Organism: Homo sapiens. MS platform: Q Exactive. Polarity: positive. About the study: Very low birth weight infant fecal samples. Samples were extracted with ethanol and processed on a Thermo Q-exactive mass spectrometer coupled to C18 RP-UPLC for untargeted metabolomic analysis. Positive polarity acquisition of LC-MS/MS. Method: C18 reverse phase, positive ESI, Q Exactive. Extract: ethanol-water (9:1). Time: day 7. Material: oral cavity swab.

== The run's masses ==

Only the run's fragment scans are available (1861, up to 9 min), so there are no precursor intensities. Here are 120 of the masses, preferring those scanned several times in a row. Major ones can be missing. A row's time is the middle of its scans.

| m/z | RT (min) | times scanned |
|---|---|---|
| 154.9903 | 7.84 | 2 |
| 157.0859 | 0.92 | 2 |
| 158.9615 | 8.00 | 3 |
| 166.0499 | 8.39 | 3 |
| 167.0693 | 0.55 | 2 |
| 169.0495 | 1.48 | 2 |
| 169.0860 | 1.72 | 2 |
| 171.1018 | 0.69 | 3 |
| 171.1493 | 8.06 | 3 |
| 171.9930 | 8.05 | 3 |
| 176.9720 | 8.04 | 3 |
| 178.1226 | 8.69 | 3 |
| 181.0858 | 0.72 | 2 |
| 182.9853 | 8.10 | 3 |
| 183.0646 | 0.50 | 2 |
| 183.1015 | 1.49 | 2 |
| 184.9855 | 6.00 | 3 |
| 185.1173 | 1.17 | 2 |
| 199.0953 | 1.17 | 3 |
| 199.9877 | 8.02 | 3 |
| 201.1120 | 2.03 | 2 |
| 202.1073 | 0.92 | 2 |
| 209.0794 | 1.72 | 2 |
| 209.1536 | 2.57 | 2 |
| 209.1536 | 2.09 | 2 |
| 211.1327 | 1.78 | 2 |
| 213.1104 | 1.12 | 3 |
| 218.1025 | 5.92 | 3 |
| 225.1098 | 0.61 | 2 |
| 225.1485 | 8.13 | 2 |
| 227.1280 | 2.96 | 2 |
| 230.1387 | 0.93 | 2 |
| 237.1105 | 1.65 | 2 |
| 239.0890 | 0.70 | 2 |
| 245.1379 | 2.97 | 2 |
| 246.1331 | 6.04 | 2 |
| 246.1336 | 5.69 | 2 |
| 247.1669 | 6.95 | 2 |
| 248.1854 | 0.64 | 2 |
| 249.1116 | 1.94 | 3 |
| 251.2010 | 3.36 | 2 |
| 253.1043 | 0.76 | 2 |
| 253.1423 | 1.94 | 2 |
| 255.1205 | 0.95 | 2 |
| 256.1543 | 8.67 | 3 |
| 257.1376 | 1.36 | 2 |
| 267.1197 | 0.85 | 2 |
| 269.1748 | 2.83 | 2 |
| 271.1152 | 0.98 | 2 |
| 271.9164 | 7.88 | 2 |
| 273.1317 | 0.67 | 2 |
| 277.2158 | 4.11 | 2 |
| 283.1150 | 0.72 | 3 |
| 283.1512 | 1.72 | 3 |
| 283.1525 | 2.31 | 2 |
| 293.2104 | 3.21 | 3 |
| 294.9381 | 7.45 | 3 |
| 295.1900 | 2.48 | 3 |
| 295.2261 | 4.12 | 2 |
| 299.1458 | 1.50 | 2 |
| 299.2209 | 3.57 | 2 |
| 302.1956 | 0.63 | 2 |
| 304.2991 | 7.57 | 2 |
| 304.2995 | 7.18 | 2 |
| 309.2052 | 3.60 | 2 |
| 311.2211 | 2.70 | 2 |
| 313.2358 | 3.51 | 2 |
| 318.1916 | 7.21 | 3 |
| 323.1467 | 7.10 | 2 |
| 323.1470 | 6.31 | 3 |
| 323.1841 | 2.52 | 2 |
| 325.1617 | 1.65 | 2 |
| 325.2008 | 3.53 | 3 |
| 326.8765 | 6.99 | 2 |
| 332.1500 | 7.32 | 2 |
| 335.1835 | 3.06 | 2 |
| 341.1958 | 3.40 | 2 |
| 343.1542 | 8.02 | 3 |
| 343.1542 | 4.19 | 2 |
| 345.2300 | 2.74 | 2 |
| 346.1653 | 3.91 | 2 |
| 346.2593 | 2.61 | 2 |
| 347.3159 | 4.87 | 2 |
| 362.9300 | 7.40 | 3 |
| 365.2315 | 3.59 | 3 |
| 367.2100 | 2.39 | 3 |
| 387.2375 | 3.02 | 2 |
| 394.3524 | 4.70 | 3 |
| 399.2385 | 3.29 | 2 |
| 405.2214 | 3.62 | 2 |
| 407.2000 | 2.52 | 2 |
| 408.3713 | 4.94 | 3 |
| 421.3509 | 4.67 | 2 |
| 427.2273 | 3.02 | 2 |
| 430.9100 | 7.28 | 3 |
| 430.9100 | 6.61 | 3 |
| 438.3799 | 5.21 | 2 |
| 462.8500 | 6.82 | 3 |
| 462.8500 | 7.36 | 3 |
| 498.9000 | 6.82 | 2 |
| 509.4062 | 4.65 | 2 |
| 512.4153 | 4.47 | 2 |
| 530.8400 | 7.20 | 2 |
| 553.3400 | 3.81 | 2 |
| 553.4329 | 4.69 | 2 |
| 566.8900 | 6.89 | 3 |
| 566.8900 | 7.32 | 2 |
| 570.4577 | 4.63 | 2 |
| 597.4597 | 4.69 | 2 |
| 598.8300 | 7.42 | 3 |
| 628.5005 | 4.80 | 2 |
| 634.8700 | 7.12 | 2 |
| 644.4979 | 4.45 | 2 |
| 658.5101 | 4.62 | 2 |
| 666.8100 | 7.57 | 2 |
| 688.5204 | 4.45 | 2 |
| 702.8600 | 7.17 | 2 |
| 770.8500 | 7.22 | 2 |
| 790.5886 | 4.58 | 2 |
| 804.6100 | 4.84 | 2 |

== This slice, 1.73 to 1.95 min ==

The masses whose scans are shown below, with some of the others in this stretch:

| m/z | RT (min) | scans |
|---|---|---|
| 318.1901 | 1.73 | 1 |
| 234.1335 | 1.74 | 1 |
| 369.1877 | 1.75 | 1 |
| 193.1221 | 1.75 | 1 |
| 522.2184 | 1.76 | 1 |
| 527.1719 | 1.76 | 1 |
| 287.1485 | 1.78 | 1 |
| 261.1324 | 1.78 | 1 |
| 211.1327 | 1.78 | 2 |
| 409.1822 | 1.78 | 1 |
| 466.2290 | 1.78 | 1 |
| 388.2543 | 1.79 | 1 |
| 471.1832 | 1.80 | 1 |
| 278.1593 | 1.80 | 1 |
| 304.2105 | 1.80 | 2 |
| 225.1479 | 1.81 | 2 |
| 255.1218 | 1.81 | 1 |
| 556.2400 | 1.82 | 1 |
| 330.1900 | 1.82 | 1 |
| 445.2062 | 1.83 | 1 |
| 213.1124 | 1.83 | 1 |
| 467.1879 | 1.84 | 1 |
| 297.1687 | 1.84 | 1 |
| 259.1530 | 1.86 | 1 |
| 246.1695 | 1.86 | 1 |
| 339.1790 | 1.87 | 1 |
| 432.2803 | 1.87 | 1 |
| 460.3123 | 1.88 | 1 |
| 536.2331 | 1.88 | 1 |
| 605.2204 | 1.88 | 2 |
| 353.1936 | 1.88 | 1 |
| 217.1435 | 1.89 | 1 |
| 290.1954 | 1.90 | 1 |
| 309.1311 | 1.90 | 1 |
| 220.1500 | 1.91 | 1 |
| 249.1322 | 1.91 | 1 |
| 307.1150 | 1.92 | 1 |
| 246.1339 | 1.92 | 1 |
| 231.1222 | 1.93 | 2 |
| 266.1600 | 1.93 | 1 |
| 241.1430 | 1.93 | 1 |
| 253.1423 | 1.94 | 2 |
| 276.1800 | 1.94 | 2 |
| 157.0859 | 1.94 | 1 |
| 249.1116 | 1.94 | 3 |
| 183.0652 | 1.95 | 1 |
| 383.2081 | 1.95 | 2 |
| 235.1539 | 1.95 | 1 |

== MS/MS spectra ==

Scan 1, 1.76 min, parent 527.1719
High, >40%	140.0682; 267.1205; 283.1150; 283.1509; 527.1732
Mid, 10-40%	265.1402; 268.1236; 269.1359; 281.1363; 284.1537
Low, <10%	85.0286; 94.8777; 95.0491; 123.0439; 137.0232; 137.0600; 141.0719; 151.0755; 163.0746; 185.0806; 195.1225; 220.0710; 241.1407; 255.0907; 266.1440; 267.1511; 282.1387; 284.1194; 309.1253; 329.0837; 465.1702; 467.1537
Likely formula C22H32O13 ([M+Na]+, ion C22H32NaO13+). Estimated probability 0.89. Class: Saccharolipids. This scan alone may not settle the call.
Peaks:
- 137.0232 = C7H5O3+
- 265.1402 = C13H22NaO4+
- 267.1205 = C12H20NaO5+
- 269.1359 = C12H22NaO5+
- 281.1363 = C13H22NaO5+
- 283.1150 = C12H20NaO6+
- 283.1509 = C13H24NaO5+
- 527.1732 = C22H32NaO13+ precursor
Possible structures for C22H32O13 [M+Na]+ (probability):
- COc1cc(CCO)cc(OC)c1OC1OC(COC(=O)CC(C)(O)CC(=O)O)C(O)C(O)C1O (in silico) (0.08)
- COc1cc(CC(O)CO)ccc1OC1OC(COC(=O)CC(C)(O)CC(=O)O)C(O)C(O)C1O (in silico) (0.03)
- none of these (0.89)

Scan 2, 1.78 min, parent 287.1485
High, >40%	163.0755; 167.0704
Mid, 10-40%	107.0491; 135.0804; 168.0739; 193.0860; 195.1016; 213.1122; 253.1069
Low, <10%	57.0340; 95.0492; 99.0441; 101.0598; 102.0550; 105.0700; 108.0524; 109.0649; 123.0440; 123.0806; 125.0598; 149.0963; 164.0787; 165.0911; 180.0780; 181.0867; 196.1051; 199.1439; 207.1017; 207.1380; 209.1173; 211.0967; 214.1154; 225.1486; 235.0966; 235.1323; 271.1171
Likely formula C14H22O6 ([M+H]+, ion C14H23O6+). Estimated probability 0.86.
Peaks:
- 99.0441 = C5H7O2+
- 101.0598 = C5H9O2+
- 107.0491 = C7H7O+
- 125.0598 = C7H9O2+
- 135.0804 = C9H11O+
- 149.0963 = C10H13O+
- 167.0704 = C9H11O3+
- 193.0860 = C11H13O3+
- 195.1016 = C11H15O3+ (loss of C3H8O3)
- 207.1380 = C13H19O2+ (loss of CH4O4)
- 209.1173 = C12H17O3+ (loss of C2H6O3)
- 211.0967 = C11H15O4+ (loss of C3H8O2)
- 213.1122 = C11H17O4+ (loss of C3H6O2)
- 235.0966 = C13H15O4+
- 253.1069 = C13H17O5+
- 271.1171 = C13H19O6+ (loss of CH4)
Possible structures for C14H22O6 [M+H]+ (probability):
- COc1cc(CCCO)cc(OC)c1OC(CO)CO (0.14)
- none of these (0.86)

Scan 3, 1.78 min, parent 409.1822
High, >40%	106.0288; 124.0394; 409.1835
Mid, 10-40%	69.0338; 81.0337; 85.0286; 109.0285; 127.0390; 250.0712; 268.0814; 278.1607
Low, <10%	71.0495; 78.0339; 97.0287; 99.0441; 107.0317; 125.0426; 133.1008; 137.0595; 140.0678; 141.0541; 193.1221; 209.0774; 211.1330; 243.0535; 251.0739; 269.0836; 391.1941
Ion formula C16H34KO9+; adduct and structure open. This ion alone may not settle the call. Some main peaks are unassigned, so the spectrum may be mixed.

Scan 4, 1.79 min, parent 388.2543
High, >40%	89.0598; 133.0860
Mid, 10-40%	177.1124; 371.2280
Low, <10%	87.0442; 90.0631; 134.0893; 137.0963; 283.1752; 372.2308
Likely Octaethylene glycol, OCCOCCOCCOCCOCCOCCOCCOCCO (C16H34O9, [M+NH4]+). Estimated probability 0.89. Class: Organooxygen compounds.
Peaks:
- 89.0598 = C4H9O2+
- 133.0860 = C6H13O3+
- 177.1124 = C8H17O4+
- 371.2280 = C16H35O9+ (loss of NH3)
Possible structures for C16H34O9 [M+NH4]+ (probability):
- Octaethylene glycol, OCCOCCOCCOCCOCCOCCOCCOCCO (0.89)
- none of these (0.11)

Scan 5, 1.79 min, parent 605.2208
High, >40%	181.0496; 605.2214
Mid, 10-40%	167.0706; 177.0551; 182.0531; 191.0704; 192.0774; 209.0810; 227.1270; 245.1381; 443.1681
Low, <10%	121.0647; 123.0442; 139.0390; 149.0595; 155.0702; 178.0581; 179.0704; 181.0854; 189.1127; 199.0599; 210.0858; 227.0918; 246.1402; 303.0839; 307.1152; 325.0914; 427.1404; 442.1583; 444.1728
[M+Na]+ of C28H38O13; a weak lead is Lyoniresinol 9'-glucoside, COc1cc(C2c3c(cc(OC)c(O)c3OC)CC(CO)C2COC2OC(CO)C(O)C(O)C2O)cc(OC)c1O or something close to it. This scan alone may not settle the call. Estimated probability 0.52.
Peaks:
- 149.0595 = C9H9O2+
- 155.0702 = C8H11O3+
- 167.0706 = C9H11O3+
- 177.0551 = C10H9O3+
- 179.0704 = C10H11O3+
- 181.0496 = C9H9O4+
- 181.0854 = C10H13O3+
- 191.0704 = C11H11O3+
- 192.0774 = C11H12O3+•
- 199.0599 = C9H11O5+
- 209.0810 = C11H13O4+
- 227.0918 = C11H15O5+
- 245.1381 = C12H21O5+
- 443.1681 = C22H28NaO8+
- 605.2214 = C28H38NaO13+ precursor
Possible structures for C28H38O13 [M+Na]+ (probability):
- Lyoniresinol 9'-glucoside, COc1cc(C2c3c(cc(OC)c(O)c3OC)CC(CO)C2COC2OC(CO)C(O)C(O)C2O)cc(OC)c1O (0.20)
- COc1cc(CC2COC(c3cc(OC)c(O)c(OC)c3)C2COC2OC(CO)C(O)C(O)C2O)cc(OC)c1O (0.08)
- Lyoniresinol 9-glucoside, COc1cc(C2c3c(cc(OC)c(O)c3OC)CC(COC3OC(CO)C(O)C(O)C3O)C2CO)cc(OC)c1O (0.03)
- none of these (0.69)

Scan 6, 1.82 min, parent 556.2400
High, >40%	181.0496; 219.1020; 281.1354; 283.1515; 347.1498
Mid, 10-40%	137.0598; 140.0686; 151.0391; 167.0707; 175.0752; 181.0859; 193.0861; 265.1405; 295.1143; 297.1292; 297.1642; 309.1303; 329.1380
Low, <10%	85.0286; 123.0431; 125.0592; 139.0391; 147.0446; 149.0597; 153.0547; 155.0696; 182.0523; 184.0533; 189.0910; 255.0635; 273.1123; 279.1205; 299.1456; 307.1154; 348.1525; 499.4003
Likely formula C26H34O12 ([M+NH4]+, ion C26H38NO12+). This scan alone may not settle the call. Estimated probability 0.83.
Peaks:
- 85.0286 = C4H5O2+
- 123.0431 = C7H7O2+
- 125.0592 = C7H9O2+
- 137.0598 = C8H9O2+
- 139.0391 = C7H7O3+
- 147.0446 = C9H7O2+
- 149.0597 = C9H9O2+
- 151.0391 = C8H7O3+
- 153.0547 = C8H9O3+
- 155.0696 = C8H11O3+
- 167.0707 = C9H11O3+
- 175.0752 = C11H11O2+
- 181.0496 = C9H9O4+
- 181.0859 = C10H13O3+
- 189.0910 = C12H13O2+
- 193.0861 = C11H13O3+
- 219.1020 = C13H15O3+
- 255.0635 = C15H11O4+
- 273.1123 = C16H17O4+
- 297.1292 = C22H17O+
- 297.1642 = C23H21+
- 329.1380 = C19H21O5+
- 347.1498 = C19H23O6+

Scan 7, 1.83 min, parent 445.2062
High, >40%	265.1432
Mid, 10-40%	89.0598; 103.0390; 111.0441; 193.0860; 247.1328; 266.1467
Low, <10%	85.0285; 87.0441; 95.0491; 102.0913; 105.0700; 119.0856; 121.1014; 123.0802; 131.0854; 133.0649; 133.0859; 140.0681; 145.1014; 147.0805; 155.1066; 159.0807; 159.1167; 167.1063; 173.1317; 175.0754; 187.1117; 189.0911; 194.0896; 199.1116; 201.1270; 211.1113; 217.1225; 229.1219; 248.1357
Level 3: C21H32O10 | [M+H]+ | CC(C=CC1(O)C2(C)COC1(C)CC(OC1OC(CO)C(O)C(O)C1O)C2)=CC(=O)O or isomer. (Lipids and lipid-like molecules / Prenol lipids).
Peaks:
- 85.0285 = C4H5O2+
- 95.0491 = C6H7O+
- 105.0700 = C8H9+
- 111.0441 = C6H7O2+
- 119.0856 = C9H11+
- 121.1014 = C9H13+
- 131.0854 = C10H11+
- 133.0649 = C9H9O+
- 145.1014 = C11H13+
- 147.0805 = C10H11O+
- 159.0807 = C11H11O+
- 159.1167 = C12H15+
- 173.1317 = C13H17+
- 175.0754 = C11H11O2+
- 187.1117 = C13H15O+
- 189.0911 = C12H13O2+
- 193.0860 = C11H13O3+
- 199.1116 = C14H15O+
- 201.1270 = C14H17O+
- 211.1113 = C15H15O+
- 217.1225 = C14H17O2+
- 229.1219 = C15H17O2+
- 247.1328 = C15H19O3+
- 265.1432 = C15H21O4+

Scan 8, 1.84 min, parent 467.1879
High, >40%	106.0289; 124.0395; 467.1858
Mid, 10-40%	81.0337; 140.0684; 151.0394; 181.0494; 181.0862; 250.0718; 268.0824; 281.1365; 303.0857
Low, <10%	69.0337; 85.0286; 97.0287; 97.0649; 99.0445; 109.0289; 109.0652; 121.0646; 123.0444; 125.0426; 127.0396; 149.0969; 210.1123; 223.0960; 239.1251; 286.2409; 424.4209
Elutes with scan 7, and the two masses fit one molecule, C21H32O10, as [M+H]+ there and [M+Na]+ here. That would make the ion C21H32NaO10+.

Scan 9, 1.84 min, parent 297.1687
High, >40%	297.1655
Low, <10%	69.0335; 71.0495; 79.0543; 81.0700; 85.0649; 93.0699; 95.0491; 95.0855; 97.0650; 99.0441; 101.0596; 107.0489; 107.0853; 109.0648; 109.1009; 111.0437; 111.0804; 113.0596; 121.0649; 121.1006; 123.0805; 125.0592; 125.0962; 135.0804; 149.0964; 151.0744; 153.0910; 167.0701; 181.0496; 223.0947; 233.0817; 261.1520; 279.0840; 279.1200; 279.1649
Best ion formula, uncertain: C14H26NaO5+. Estimated probability 0.59.
Peaks:
- 69.0335 = C4H5O+
- 71.0495 = C4H7O+
- 79.0543 = C6H7+
- 81.0700 = C6H9+
- 85.0649 = C5H9O+
- 93.0699 = C7H9+
- 95.0491 = C6H7O+
- 95.0855 = C7H11+
- 97.0650 = C6H9O+
- 99.0441 = C5H7O2+
- 101.0596 = C5H9O2+
- 107.0489 = C7H7O+
- 107.0853 = C8H11+
- 109.0648 = C7H9O+
- 109.1009 = C8H13+
- 111.0437 = C6H7O2+
- 111.0804 = C7H11O+
- 113.0596 = C6H9O2+
- 121.0649 = C8H9O+
- 121.1006 = C9H13+
- 125.0592 = C7H9O2+
- 135.0804 = C9H11O+
- 149.0964 = C10H13O+
- 151.0744 = C9H11O2+
- 153.0910 = C9H13O2+
- 223.0947 = C10H16NaO4+ (loss of C4H10O)
- 297.1655 = C14H26NaO5+ precursor

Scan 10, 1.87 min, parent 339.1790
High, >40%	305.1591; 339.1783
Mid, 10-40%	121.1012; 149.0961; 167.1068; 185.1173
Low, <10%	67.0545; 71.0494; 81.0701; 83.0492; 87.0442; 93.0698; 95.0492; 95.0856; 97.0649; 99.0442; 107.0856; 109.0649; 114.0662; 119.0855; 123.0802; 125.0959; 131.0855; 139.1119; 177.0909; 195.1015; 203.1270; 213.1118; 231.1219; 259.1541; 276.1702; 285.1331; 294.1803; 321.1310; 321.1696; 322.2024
Best ion formula, uncertain: C18H27O6+. This scan alone may not settle the call. Estimated probability 0.77.
Peaks:
- 67.0545 = C5H7+
- 71.0494 = C4H7O+
- 81.0701 = C6H9+
- 83.0492 = C5H7O+
- 87.0442 = C4H7O2+
- 93.0698 = C7H9+
- 95.0492 = C6H7O+
- 95.0856 = C7H11+
- 97.0649 = C6H9O+
- 99.0442 = C5H7O2+
- 107.0856 = C8H11+
- 109.0649 = C7H9O+
- 119.0855 = C9H11+
- 121.1012 = C9H13+
- 131.0855 = C10H11+
- 139.1119 = C9H15O+
- 149.0961 = C10H13O+
- 167.1068 = C10H15O2+
- 177.0909 = C11H13O2+
- 185.1173 = C10H17O3+
- 195.1015 = C11H15O3+
- 203.1270 = C10H19O4+
- 213.1118 = C11H17O4+
- 231.1219 = C11H19O5+
- 259.1541 = C13H23O5+ (loss of C5H4O)
- 285.1331 = C14H21O6+ (loss of C4H6)
- 321.1696 = C18H25O5+ (loss of H2O)
- 339.1783 = C18H27O6+ precursor

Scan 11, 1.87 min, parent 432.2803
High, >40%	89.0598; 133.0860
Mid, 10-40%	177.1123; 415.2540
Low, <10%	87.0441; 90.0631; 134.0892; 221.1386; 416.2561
Likely Nonaethylene glycol, OCCOCCOCCOCCOCCOCCOCCOCCOCCO (C18H38O10, [M+NH4]+). Estimated probability 0.88.
Peaks:
- 87.0441 = C4H7O2+
- 89.0598 = C4H9O2+
- 133.0860 = C6H13O3+
- 177.1123 = C8H17O4+
- 415.2540 = C18H39O10+ (loss of NH3)
Possible structures for C18H38O10 [M+NH4]+ (probability):
- Nonaethylene glycol, OCCOCCOCCOCCOCCOCCOCCOCCOCCO (0.88)
- none of these (0.12)

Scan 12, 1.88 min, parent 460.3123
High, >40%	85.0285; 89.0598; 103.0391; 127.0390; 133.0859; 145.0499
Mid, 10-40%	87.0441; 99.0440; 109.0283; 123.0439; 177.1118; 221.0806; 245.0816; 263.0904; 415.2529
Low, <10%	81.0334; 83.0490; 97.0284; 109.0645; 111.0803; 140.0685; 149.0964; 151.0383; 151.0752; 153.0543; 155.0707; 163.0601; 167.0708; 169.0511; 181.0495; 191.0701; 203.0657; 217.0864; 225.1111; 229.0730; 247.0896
Likely formula C20H42O10 ([M+NH4]+, ion C20H46NO10+). Estimated probability 0.82.
Peaks:
- 81.0334 = C5H5O+
- 83.0490 = C5H7O+
- 85.0285 = C4H5O2+
- 87.0441 = C4H7O2+
- 89.0598 = C4H9O2+
- 97.0284 = C5H5O2+
- 99.0440 = C5H7O2+
- 103.0391 = C4H7O3+
- 109.0283 = C6H5O2+
- 109.0645 = C7H9O+
- 111.0803 = C7H11O+
- 123.0439 = C7H7O2+
- 127.0390 = C6H7O3+
- 133.0859 = C6H13O3+
- 145.0499 = C6H9O4+
- 149.0964 = C10H13O+
- 151.0383 = C8H7O3+
- 151.0752 = C9H11O2+
- 153.0543 = C8H9O3+
- 155.0707 = C8H11O3+
- 163.0601 = C6H11O5+
- 167.0708 = C9H11O3+
- 177.1118 = C8H17O4+
- 181.0495 = C9H9O4+
- 191.0701 = C11H11O3+
- 217.0864 = C13H13O3+
- 221.0806 = C12H13O4+
- 225.1111 = C12H17O4+
- 415.2529 = C18H39O10+ (loss of C2H7N)

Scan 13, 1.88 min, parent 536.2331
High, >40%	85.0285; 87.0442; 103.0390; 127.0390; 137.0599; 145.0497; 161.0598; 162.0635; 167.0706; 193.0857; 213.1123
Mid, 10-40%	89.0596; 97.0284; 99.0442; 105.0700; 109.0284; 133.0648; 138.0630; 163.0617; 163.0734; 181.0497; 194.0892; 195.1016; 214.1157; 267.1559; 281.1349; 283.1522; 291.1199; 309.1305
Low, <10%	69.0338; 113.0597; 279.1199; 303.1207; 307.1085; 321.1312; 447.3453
Likely formula C23H34O13 ([M+NH4]+, ion C23H38NO13+). Estimated probability 0.90.
Peaks:
- 69.0338 = C4H5O+
- 85.0285 = C4H5O2+
- 87.0442 = C4H7O2+
- 89.0596 = C4H9O2+
- 97.0284 = C5H5O2+
- 99.0442 = C5H7O2+
- 103.0390 = C4H7O3+
- 105.0700 = C8H9+
- 109.0284 = C6H5O2+
- 113.0597 = C6H9O2+
- 127.0390 = C6H7O3+
- 133.0648 = C9H9O+
- 137.0599 = C8H9O2+
- 145.0497 = C6H9O4+
- 161.0598 = C10H9O2+
- 167.0706 = C9H11O3+
- 181.0497 = C9H9O4+
- 193.0857 = C11H13O3+
- 195.1016 = C11H15O3+
- 213.1123 = C11H17O4+
- 283.1522 = C15H23O5+

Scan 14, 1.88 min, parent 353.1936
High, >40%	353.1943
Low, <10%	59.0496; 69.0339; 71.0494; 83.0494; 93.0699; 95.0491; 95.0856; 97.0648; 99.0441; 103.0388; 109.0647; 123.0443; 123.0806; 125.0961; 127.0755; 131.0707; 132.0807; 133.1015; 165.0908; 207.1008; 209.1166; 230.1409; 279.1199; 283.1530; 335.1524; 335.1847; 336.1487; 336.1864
Best ion formula, uncertain: C17H30NaO6+. This scan alone may not settle the call. Estimated probability 0.80.
Peaks:
- 59.0496 = C3H7O+
- 69.0339 = C4H5O+
- 71.0494 = C4H7O+
- 83.0494 = C5H7O+
- 93.0699 = C7H9+
- 95.0491 = C6H7O+
- 95.0856 = C7H11+
- 97.0648 = C6H9O+
- 99.0441 = C5H7O2+
- 103.0388 = C4H7O3+
- 109.0647 = C7H9O+
- 123.0443 = C7H7O2+
- 127.0755 = C7H11O2+
- 131.0707 = C6H11O3+
- 133.1015 = C10H13+
- 165.0908 = C10H13O2+
- 209.1166 = C12H17O3+
- 279.1199 = C13H20NaO5+ (loss of C4H10O)
- 335.1847 = C17H28NaO5+ (loss of H2O)
- 353.1943 = C17H30NaO6+ precursor

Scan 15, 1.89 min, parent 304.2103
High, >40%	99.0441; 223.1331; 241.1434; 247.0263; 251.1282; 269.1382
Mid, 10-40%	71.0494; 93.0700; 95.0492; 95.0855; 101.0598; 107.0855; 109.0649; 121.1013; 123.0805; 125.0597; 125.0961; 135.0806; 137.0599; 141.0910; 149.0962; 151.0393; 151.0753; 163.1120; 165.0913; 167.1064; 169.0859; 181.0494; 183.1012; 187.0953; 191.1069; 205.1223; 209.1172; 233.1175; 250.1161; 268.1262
Small ions: 121.1013 C9H13+, 107.0855 C8H11+, 95.0855 C7H11+, 93.0700 C7H9+. Formula: undetermined. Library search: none.

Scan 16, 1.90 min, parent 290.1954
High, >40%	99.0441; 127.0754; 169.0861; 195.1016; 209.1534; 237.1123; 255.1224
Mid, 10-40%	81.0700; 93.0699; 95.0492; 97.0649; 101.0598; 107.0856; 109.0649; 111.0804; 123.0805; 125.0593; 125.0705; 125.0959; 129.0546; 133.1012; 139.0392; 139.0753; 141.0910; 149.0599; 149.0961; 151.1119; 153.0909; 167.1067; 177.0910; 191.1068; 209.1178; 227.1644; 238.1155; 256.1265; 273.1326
Likely formula C14H24O5 ([M+NH4]+, ion C14H28NO5+). Estimated probability 0.81.
Peaks:
- 81.0700 = C6H9+
- 93.0699 = C7H9+
- 95.0492 = C6H7O+
- 97.0649 = C6H9O+
- 99.0441 = C5H7O2+
- 101.0598 = C5H9O2+
- 107.0856 = C8H11+
- 109.0649 = C7H9O+
- 111.0804 = C7H11O+
- 125.0593 = C7H9O2+
- 127.0754 = C7H11O2+
- 129.0546 = C6H9O3+
- 133.1012 = C10H13+
- 139.0392 = C7H7O3+
- 139.0753 = C8H11O2+
- 141.0910 = C8H13O2+
- 149.0599 = C9H9O2+
- 149.0961 = C10H13O+
- 151.1119 = C10H15O+
- 153.0909 = C9H13O2+
- 177.0910 = C11H13O2+
- 191.1068 = C12H15O2+
- 195.1016 = C11H15O3+
- 209.1178 = C12H17O3+
- 209.1534 = C13H21O2+
- 227.1644 = C13H23O3+ (loss of CH5NO2)

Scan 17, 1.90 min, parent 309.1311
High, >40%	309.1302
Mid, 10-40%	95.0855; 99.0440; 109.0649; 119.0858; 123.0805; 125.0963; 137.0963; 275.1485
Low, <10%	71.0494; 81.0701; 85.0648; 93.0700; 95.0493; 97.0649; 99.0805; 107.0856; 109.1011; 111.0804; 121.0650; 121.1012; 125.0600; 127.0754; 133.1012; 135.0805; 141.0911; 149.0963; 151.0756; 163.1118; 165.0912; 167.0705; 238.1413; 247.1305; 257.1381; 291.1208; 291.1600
Likely formula C14H22O6 ([M+Na]+, ion C14H22NaO6+). Estimated probability 0.90. Class: Benzene and substituted derivatives. This scan alone may not settle the call.
Peaks:
- 71.0494 = C4H7O+
- 81.0701 = C6H9+
- 85.0648 = C5H9O+
- 93.0700 = C7H9+
- 95.0493 = C6H7O+
- 95.0855 = C7H11+
- 97.0649 = C6H9O+
- 99.0440 = C5H7O2+
- 99.0805 = C6H11O+
- 107.0856 = C8H11+
- 109.0649 = C7H9O+
- 109.1011 = C8H13+
- 111.0804 = C7H11O+
- 119.0858 = C9H11+
- 121.0650 = C8H9O+
- 121.1012 = C9H13+
- 125.0600 = C7H9O2+
- 127.0754 = C7H11O2+
- 133.1012 = C10H13+
- 135.0805 = C9H11O+
- 137.0963 = C9H13O+
- 141.0911 = C8H13O2+
- 149.0963 = C10H13O+
- 151.0756 = C9H11O2+
- 163.1118 = C11H15O+
- 165.0912 = C10H13O2+
- 167.0705 = C9H11O3+
- 247.1305 = C13H20NaO3+ (loss of CH2O3)
- 257.1381 = C13H21O5+ (loss of CHNaO)
- 291.1208 = C14H20NaO5+ (loss of H2O)
- 309.1302 = C14H22NaO6+ precursor
Possible structures for C14H22O6 [M+Na]+ (probability):
- COc1cc(CCCO)cc(OC)c1OC(CO)CO (0.42)
- none of these (0.58)

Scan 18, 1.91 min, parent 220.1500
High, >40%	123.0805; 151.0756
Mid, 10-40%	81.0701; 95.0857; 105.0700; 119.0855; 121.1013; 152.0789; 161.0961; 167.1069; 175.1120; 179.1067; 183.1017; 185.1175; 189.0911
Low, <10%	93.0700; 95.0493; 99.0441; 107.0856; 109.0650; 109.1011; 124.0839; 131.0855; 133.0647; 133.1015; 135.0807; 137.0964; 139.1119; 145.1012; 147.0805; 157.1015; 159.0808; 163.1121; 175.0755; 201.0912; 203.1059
Formula: undetermined. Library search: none.

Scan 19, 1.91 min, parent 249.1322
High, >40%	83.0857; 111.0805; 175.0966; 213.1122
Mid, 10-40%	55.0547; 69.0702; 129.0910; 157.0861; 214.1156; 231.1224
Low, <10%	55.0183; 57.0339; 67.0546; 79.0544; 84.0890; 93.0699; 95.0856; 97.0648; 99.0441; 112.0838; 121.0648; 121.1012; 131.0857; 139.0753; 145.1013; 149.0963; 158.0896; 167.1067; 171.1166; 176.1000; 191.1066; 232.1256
Tentatively the lipid MG 8:1;O2 (C11H20O6, [M+H]+). Estimated probability 0.57.
Peaks:
- 55.0547 = C4H7+
- 69.0702 = C5H9+
- 83.0857 = C6H11+
- 93.0699 = C7H9+
- 95.0856 = C7H11+
- 111.0805 = C7H11O+
- 121.0648 = C8H9O+
- 129.0910 = C7H13O2+
- 139.0753 = C8H11O2+
- 157.0861 = C8H13O3+ (loss of C3H8O3)
- 175.0966 = C8H15O4+ (loss of C3H6O2)
- 213.1122 = C11H17O4+ (loss of 2 H2O)
- 231.1224 = C11H19O5+ (loss of H2O)

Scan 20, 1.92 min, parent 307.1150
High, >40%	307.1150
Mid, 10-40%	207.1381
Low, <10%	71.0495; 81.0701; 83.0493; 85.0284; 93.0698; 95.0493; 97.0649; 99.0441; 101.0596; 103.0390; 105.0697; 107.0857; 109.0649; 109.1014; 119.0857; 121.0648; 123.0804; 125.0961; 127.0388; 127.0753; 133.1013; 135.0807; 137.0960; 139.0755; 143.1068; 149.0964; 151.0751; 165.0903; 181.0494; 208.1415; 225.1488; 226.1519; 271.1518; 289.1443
Best ion formula, uncertain: C14H20NaO6+. This ion alone may not settle the call. Estimated probability 0.67.
Peaks:
- 71.0495 = C4H7O+
- 81.0701 = C6H9+
- 83.0493 = C5H7O+
- 85.0284 = C4H5O2+
- 93.0698 = C7H9+
- 95.0493 = C6H7O+
- 97.0649 = C6H9O+
- 99.0441 = C5H7O2+
- 101.0596 = C5H9O2+
- 103.0390 = C4H7O3+
- 105.0697 = C8H9+
- 107.0857 = C8H11+
- 109.0649 = C7H9O+
- 109.1014 = C8H13+
- 119.0857 = C9H11+
- 121.0648 = C8H9O+
- 127.0388 = C6H7O3+
- 127.0753 = C7H11O2+
- 133.1013 = C10H13+
- 135.0807 = C9H11O+
- 137.0960 = C9H13O+
- 139.0755 = C8H11O2+
- 143.1068 = C8H15O2+
- 149.0964 = C10H13O+
- 151.0751 = C9H11O2+
- 165.0903 = C10H13O2+
- 181.0494 = C9H9O4+
- 307.1150 = C14H20NaO6+ precursor

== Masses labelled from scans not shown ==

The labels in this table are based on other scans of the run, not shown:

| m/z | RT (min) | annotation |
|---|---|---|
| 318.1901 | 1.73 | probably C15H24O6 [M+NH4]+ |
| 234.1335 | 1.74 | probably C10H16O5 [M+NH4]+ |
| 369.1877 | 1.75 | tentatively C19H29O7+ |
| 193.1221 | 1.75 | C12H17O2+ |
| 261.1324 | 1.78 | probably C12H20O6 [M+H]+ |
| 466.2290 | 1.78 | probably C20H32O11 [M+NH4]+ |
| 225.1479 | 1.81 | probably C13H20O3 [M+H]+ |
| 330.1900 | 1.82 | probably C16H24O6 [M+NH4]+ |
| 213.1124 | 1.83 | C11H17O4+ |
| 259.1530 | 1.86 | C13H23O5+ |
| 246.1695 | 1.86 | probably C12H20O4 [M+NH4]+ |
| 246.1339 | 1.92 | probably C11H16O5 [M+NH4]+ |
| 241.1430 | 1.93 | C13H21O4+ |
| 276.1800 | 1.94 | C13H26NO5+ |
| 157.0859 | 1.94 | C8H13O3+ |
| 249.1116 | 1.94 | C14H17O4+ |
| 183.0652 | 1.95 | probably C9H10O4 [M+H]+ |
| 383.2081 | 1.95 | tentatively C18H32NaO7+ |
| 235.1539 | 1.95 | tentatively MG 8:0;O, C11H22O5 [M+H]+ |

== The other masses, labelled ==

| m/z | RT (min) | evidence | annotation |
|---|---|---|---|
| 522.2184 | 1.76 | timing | probably [M+NH4]+ of the molecule that gives 527.1719 (C22H32O13) |
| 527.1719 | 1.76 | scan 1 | probably C22H32O13 [M+Na]+ |
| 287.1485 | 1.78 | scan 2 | probably C14H22O6 [M+H]+ |
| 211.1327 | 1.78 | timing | probably [M+H-H2O]+ of the molecule that gives 246.1695 (C12H20O4) |
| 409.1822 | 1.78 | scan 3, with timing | probably [M+K]+ of the molecule that gives 388.2543 (likely Octaethylene glycol), usually a lab contaminant |
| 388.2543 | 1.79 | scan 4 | likely Octaethylene glycol, C16H34O9 [M+NH4]+, usually a lab contaminant |
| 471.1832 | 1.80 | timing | probably [M+Na]+ of the molecule that gives 466.2290 (C20H32O11) |
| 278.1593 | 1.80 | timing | probably [M+NH4]+ of the molecule that gives 261.1324 (C12H20O6) |
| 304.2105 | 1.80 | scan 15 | unknown |
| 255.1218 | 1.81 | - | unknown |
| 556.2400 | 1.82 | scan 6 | probably C26H34O12 [M+NH4]+ |
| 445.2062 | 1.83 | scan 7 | tentatively CC(C=CC1(O)C2(C)COC1(C)CC(OC1OC(CO)C(O)C(O)C1O)C2)=CC(=O)O or an isomer, C21H32O10 [M+H]+ |
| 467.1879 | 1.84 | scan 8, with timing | probably [M+Na]+ of the molecule that gives 445.2062 (C21H32O10) |
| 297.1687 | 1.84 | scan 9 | tentatively C14H26NaO5+ |
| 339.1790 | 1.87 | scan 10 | tentatively C18H27O6+ |
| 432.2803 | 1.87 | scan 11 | likely Nonaethylene glycol, C18H38O10 [M+NH4]+, usually a lab contaminant |
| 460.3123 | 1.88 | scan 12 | probably C20H42O10 [M+NH4]+ |
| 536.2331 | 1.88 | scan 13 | probably C23H34O13 [M+NH4]+ |
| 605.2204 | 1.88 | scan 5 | tentatively Lyoniresinol 9'-glucoside or an isomer, C28H38O13 [M+Na]+ |
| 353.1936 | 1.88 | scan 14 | tentatively C17H30NaO6+ |
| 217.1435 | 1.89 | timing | probably [M+H-H2O]+ of the molecule that gives 235.1539 (tentatively MG 8:0;O) |
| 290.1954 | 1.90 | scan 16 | probably C14H24O5 [M+NH4]+ |
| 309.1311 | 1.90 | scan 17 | probably C14H22O6 [M+Na]+ |
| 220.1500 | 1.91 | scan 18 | unknown |
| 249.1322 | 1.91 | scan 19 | tentatively MG 8:1;O2, C11H20O6 [M+H]+ |
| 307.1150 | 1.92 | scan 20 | tentatively C14H20NaO6+ |
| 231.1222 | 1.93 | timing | probably [M+H-H2O]+ of the molecule that gives 249.1322 (tentatively MG 8:1;O2) |
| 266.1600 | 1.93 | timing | probably [M+NH4]+ of the molecule that gives 249.1322 (tentatively MG 8:1;O2) |
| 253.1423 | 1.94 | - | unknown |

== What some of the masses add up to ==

- At 1.76 min, 2 masses probably come from one molecule, C22H32O13: 527.1719 [M+Na]+ and 522.2184 [M+NH4]+.
- At 1.78 min, 2 masses probably come from one molecule, C12H20O6: 261.1324 [M+H]+ and 278.1593 [M+NH4]+.
- At 1.78 min, 2 masses probably come from one molecule, C20H32O11: 466.2290 [M+NH4]+ and 471.1832 [M+Na]+.
- At 1.79 min, 2 masses probably come from one molecule, likely Octaethylene glycol (C16H34O9), usually a lab contaminant: 388.2543 [M+NH4]+ and 409.1822 [M+K]+.
- At 1.83 min, 2 masses probably come from one molecule, tentatively CC(C=CC1(O)C2(C)COC1(C)CC(OC1OC(CO)C(O)C(O)C1O)C2)=CC(=O)O or an isomer (C21H32O10): 445.2062 [M+H]+ and 467.1879 [M+Na]+.
- At 1.86 min, 2 masses probably come from one molecule, C12H20O4: 246.1695 [M+NH4]+ and 211.1327 [M+H-H2O]+.
- At 1.91 min, 3 masses probably come from one molecule, tentatively MG 8:1;O2 (C11H20O6): 249.1322 [M+H]+, 266.1600 [M+NH4]+ and 231.1222 [M+H-H2O]+.
- At 1.95 min, 2 masses probably come from one molecule, tentatively MG 8:0;O (C11H22O5): 235.1539 [M+H]+ and 217.1435 [M+H-H2O]+.